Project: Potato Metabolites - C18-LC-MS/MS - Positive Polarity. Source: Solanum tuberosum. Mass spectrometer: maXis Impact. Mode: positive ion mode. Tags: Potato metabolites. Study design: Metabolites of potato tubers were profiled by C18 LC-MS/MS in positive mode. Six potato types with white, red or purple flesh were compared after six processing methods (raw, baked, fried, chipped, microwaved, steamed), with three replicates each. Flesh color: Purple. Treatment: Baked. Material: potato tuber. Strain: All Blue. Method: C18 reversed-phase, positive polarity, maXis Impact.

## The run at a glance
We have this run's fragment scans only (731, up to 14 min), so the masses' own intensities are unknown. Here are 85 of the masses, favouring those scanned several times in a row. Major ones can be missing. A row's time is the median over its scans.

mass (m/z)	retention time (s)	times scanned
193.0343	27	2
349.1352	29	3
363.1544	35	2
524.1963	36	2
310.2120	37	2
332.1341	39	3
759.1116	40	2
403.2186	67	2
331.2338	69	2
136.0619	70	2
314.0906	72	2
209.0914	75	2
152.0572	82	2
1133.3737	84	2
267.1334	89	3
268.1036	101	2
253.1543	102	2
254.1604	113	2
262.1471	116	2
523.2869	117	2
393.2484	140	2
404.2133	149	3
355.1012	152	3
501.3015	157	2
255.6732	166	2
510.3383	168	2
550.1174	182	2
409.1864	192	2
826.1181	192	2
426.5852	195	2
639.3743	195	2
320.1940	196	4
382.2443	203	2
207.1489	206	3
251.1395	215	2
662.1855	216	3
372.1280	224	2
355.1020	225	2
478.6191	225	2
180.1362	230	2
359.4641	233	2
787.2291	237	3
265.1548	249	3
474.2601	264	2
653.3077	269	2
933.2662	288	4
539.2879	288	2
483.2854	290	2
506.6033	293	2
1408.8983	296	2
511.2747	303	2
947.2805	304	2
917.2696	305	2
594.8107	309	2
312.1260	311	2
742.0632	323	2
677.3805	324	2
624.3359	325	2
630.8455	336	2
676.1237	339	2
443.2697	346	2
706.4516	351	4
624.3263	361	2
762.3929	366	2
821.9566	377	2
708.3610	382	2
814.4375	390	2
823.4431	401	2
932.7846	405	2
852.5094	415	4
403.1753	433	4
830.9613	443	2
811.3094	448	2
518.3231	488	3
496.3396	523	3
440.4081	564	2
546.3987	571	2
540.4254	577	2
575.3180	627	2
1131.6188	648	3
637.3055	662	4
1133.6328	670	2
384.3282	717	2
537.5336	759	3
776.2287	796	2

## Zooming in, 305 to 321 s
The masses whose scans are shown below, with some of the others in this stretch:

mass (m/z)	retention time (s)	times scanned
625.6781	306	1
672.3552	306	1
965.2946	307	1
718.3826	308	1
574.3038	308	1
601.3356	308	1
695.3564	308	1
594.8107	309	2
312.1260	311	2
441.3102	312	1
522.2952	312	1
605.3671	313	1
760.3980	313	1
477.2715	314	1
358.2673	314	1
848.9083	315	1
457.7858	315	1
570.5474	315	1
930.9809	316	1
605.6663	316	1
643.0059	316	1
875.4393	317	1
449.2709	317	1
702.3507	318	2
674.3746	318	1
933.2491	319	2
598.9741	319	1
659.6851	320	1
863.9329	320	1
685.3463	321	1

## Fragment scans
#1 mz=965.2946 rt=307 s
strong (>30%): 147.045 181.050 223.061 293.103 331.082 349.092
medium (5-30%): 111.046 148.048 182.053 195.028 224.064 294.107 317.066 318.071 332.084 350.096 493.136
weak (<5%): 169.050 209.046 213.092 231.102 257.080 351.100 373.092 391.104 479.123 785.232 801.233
Ion C44H53O24+, likely [M+H]+ of C44H52O24; structure open.
Peak formulas, by exact mass:
  m/z 147.045 C9H7O2+
  m/z 181.050 C9H9O4+
  m/z 195.028 C9H7O5+
  m/z 213.092 C14H13O2+
  m/z 223.061 C11H11O5+
  m/z 257.080 C15H13O4+
  m/z 293.103 C15H17O6+
  m/z 317.066 C16H13O7+
  m/z 331.082 C17H15O7+
  m/z 349.092 C17H17O8+
  m/z 373.092 C19H17O8+
  m/z 391.104 C19H19O9+
  m/z 479.123 C15H27O17+

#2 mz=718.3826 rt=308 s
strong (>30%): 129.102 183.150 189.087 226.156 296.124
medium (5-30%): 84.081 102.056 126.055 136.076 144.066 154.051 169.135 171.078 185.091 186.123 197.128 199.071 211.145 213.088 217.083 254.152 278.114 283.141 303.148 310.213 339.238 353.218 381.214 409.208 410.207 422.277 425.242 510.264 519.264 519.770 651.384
Small ions: 169.135 C9H17N2O+, 144.066 C6H10NO3+, 102.056 C4H8NO2+, 84.081 C5H10N+. No confident formula. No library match.

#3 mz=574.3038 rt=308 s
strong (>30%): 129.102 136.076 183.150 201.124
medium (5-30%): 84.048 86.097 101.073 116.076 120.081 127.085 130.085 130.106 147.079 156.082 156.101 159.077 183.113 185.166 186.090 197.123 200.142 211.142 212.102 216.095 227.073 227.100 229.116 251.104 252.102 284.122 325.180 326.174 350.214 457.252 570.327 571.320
Ion formula probably C25H44N5O10+. This spectrum alone may not be enough to confirm it.
Peak formulas, by exact mass:
  m/z 86.097 C5H12N+
  m/z 130.085 C6H12NO2+
  m/z 136.076 C8H10NO+
  m/z 147.079 C10H11O+
  m/z 156.101 C8H14NO2+
  m/z 159.077 C6H11N2O3+
  m/z 183.113 C9H15N2O2+
  m/z 183.150 C10H19N2O+
  m/z 185.166 C10H21N2O+
  m/z 197.123 C5H17N4O4+
  m/z 200.142 C14H18N+
  m/z 201.124 C9H17N2O3+
  m/z 211.142 C6H19N4O4+
  m/z 212.102 C9H14N3O3+
  m/z 251.104 C12H15N2O4+
  m/z 252.102 C16H14NO2+

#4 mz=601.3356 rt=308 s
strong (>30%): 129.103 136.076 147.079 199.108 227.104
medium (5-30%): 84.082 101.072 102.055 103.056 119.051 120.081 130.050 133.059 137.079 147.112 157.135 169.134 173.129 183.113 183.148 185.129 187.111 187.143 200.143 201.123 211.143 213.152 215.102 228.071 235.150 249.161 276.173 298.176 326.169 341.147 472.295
Neutral losses: C5H7NO3 to 472.295. Small ions: 157.135 C8H17N2O+, 147.112 C6H15N2O2+, 130.050 C5H8NO3+, 102.055 C4H8NO2+, 101.072 C4H9N2O+, 84.082 C5H10N+. No confident formula. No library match.

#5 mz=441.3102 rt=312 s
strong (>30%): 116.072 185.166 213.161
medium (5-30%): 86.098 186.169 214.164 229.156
Ion C22H41N4O5+, likely [M+H]+ of C22H40N4O5; structure open. A better scan would help confirm this.
Peak formulas, by exact mass:
  m/z 86.098 C5H12N+
  m/z 116.072 C5H10NO2+
  m/z 185.166 C10H21N2O+
  m/z 213.161 C11H21N2O2+
  m/z 229.156 C11H21N2O3+

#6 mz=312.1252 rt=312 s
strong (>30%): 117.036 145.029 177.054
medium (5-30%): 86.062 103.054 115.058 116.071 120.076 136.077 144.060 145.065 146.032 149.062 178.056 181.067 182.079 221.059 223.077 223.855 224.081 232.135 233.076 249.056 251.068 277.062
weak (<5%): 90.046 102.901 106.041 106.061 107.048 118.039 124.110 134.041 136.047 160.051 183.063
Ion formula probably C18H18NO4+.
Peak formulas, by exact mass:
  m/z 103.054 C8H7+
  m/z 107.048 C7H7O+
  m/z 116.071 C5H10NO2+ (C13H8O2 lost)
  m/z 136.077 C8H10NO+ (C10H8O3 lost)
  m/z 145.029 C9H5O2+ (C9H13NO2 lost)
  m/z 145.065 C10H9O+ (C8H9NO3 lost)
  m/z 177.054 C10H9O3+ (C8H9NO lost)
  m/z 221.059 C15H9O2+ (C3H9NO2 lost)
  m/z 223.077 C15H11O2+ (C3H7NO2 lost)
  m/z 249.056 C16H9O3+

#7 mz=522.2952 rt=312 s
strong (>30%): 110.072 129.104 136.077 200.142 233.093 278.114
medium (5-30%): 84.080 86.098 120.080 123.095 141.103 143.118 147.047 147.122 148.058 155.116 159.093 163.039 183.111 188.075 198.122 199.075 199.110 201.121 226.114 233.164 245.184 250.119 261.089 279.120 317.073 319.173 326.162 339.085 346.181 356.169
Small ions: 136.077 C8H10NO+, 86.098 C5H12N+, 84.080 C5H10N+. No confident formula. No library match.

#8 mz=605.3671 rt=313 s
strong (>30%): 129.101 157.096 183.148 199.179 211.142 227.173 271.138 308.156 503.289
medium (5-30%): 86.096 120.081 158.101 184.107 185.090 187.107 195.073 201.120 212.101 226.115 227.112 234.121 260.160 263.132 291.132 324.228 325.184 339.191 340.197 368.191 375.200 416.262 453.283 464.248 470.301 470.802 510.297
Small ions: 86.096 C5H12N+. No confident formula. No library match.

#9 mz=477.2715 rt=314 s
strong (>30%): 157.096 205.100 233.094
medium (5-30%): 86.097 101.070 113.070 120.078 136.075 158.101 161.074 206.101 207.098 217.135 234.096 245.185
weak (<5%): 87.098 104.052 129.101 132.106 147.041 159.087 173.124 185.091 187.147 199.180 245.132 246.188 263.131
Ion C21H41N4O6S+, likely [M+H]+ of C21H40N4O6S; structure open.
Peak formulas, by exact mass:
  m/z 86.097 C5H12N+
  m/z 101.070 C4H9N2O+
  m/z 104.052 C4H10NS+
  m/z 113.070 C5H9N2O+
  m/z 136.075 C8H10NO+
  m/z 157.096 C7H13N2O2+
  m/z 161.074 C6H13N2OS+
  m/z 187.147 C14H19+
  m/z 199.180 C11H23N2O+
  m/z 207.098 C7H15N2O5+
  m/z 217.135 C10H21N2OS+
  m/z 245.185 C12H25N2O3+

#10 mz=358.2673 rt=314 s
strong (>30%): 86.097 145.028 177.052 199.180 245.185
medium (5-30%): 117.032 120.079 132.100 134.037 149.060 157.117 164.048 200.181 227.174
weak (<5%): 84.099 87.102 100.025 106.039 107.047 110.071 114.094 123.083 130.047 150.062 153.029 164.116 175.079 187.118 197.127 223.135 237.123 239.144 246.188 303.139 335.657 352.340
Ion formula probably C18H36N3O4+. A better scan would help confirm this.
Chance of each structure for C18H35N3O4 [M+H]+:
  Ile-Ile-Ile, CCC(C)C(N)C(=O)NC(C(=O)NC(C(=O)O)C(C)CC)C(C)CC: 12%
  Leu-leu-leu, CC(C)CC(N)C(=O)NC(CC(C)C)C(=O)NC(CC(C)C)C(=O)O: 12%
  Ile-Leu-Leu, CCC(C)C(N)C(=O)NC(CC(C)C)C(=O)NC(CC(C)C)C(=O)O: 4%
  Ile-Ile-Leu, CCC(C)C(N)C(=O)NC(C(=O)NC(CC(C)C)C(=O)O)C(C)CC: 4%
  Leu-Ile-Ile, CCC(C)C(NC(=O)C(NC(=O)C(N)CC(C)C)C(C)CC)C(=O)O: 4%
  not listed: 64%
Peak formulas, by exact mass:
  m/z 86.097 C5H12N+
  m/z 106.039 C5H4N3+
  m/z 110.071 C5H8N3+
  m/z 145.028 C9H5O2+
  m/z 149.060 C9H9O2+
  m/z 199.180 C11H23N2O+ (C7H13NO3 lost)
  m/z 227.174 C12H23N2O2+ (C6H13NO2 lost)
  m/z 245.185 C12H25N2O3+ (C6H11NO lost)

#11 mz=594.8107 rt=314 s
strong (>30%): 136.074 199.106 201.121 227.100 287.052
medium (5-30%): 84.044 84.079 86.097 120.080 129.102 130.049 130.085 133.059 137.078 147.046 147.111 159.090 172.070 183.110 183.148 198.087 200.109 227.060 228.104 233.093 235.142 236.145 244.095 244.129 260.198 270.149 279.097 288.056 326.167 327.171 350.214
Small ions: 86.097 C5H12N+, 84.079 C5H10N+. No confident formula. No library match.

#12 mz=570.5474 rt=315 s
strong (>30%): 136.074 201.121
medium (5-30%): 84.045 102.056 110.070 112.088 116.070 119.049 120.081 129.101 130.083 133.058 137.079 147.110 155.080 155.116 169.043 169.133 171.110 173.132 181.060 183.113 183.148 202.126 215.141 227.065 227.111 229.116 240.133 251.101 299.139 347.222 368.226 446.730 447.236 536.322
Small ions: 116.070 C5H10NO2+, 84.045 C4H6NO+. No confident formula. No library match.

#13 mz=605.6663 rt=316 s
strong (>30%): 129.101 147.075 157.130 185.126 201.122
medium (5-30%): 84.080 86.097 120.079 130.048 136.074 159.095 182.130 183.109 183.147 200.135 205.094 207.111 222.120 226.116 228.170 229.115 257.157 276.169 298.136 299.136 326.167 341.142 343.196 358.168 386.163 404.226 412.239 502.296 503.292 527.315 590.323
Small ions: 86.097 C5H12N+, 84.080 C5H10N+. No confident formula. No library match.

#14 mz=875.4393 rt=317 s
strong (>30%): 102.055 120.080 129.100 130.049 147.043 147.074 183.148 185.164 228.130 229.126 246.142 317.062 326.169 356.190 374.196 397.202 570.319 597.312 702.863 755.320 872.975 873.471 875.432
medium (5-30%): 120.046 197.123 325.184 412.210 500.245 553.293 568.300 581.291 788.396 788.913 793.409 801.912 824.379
Small ions: 102.055 C4H8NO2+. No confident formula. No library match.

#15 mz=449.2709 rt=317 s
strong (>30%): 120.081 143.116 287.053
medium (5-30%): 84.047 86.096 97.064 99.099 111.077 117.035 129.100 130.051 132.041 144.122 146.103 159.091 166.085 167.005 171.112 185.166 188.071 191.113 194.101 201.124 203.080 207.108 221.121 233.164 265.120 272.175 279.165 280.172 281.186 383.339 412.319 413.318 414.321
Small ions: 86.096 C5H12N+. No confident formula. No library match.

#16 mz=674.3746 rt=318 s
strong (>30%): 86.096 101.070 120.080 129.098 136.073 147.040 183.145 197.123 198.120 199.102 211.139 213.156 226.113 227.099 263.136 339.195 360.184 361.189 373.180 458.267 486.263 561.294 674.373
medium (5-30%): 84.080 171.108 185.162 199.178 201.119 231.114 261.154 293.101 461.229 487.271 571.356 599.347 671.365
Neutral losses: C2H5NO2 to 599.347. Small ions: 101.070 C4H9N2O+, 86.096 C5H12N+, 84.080 C5H10N+. No confident formula. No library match.

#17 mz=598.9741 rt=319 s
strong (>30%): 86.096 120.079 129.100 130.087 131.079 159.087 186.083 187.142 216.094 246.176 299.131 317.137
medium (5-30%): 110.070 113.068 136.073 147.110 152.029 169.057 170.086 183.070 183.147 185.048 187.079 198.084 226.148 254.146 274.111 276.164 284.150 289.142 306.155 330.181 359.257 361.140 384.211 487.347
Small ions: 130.087 C6H12NO2+, 86.096 C5H12N+. No confident formula. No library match.

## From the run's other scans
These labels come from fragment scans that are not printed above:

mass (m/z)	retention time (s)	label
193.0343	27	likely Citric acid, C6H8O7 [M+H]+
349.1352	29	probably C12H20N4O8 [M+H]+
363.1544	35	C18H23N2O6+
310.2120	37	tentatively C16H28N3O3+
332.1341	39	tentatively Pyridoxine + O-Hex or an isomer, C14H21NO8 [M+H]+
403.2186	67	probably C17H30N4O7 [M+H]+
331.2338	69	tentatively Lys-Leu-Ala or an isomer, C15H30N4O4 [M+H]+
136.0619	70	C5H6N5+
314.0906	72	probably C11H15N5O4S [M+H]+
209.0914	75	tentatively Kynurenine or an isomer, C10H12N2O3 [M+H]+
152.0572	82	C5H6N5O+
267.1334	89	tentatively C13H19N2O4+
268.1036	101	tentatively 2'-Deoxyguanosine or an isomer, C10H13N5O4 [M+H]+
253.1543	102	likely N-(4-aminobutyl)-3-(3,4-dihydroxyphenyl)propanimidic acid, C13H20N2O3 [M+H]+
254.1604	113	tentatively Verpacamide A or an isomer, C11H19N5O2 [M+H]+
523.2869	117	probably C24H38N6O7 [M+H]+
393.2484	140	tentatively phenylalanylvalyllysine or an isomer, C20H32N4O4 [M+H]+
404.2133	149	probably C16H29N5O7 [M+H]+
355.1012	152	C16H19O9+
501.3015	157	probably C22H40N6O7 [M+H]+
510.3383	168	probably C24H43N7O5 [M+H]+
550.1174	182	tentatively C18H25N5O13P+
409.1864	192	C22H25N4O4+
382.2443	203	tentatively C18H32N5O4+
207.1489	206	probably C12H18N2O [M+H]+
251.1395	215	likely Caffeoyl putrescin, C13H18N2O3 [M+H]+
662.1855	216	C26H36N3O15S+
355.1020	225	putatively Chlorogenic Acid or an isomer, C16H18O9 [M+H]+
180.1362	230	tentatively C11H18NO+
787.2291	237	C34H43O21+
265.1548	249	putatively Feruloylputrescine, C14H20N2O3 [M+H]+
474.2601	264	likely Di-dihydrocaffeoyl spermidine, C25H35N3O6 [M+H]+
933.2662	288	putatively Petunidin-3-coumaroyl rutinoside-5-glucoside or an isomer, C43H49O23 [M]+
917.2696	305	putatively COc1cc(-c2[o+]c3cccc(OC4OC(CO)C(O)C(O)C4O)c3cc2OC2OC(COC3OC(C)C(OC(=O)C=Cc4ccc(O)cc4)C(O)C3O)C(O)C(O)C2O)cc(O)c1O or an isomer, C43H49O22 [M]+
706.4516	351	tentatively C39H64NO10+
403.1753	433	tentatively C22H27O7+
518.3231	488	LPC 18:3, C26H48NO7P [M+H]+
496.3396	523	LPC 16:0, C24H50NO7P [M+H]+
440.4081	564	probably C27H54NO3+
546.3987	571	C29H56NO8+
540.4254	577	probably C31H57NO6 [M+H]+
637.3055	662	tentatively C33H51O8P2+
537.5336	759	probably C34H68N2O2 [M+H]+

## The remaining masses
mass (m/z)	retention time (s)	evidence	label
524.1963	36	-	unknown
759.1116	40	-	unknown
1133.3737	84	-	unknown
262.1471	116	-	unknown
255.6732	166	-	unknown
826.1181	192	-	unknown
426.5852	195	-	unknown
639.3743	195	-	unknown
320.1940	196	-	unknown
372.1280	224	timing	probably [M+NH4]+ of the molecule that gives 355.1020 (putatively Chlorogenic Acid or an isomer)
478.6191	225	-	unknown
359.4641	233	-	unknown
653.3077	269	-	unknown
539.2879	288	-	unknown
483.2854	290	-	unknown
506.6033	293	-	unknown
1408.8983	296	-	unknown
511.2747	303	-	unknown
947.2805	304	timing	probably [M+H-H2O]+ of the molecule that gives 965.2946 (C44H52O24)
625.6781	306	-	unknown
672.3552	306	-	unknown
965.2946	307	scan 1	probably C44H52O24 [M+H]+
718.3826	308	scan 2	unknown
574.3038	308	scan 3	tentatively C25H44N5O10+
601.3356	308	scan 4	unknown
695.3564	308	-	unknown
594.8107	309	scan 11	unknown
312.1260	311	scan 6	tentatively C18H18NO4+
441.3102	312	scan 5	probably C22H40N4O5 [M+H]+
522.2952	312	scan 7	unknown
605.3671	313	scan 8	unknown
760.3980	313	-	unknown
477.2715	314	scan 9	probably C21H40N4O6S [M+H]+
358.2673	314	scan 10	tentatively C18H36N3O4+
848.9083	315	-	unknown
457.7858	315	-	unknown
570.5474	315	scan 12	unknown
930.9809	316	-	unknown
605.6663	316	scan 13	unknown
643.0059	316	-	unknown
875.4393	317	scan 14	unknown
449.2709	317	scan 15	unknown
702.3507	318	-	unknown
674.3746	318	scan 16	unknown
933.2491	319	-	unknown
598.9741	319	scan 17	unknown
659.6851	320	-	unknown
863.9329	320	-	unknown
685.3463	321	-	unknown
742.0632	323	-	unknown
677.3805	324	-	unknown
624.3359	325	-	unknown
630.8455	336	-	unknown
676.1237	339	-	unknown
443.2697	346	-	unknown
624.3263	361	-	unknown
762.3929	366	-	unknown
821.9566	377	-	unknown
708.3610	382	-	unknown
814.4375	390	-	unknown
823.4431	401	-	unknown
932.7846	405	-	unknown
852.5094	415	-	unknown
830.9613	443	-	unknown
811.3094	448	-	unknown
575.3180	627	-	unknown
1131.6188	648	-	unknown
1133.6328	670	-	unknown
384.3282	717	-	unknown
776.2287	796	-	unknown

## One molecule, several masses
- At 225 s, 2 masses probably come from one molecule, putatively Chlorogenic Acid or an isomer (C16H18O9): 355.1020 [M+H]+ and 372.1280 [M+NH4]+.
- At 307 s, 2 masses probably come from one molecule, C44H52O24: 965.2946 [M+H]+ and 947.2805 [M+H-H2O]+.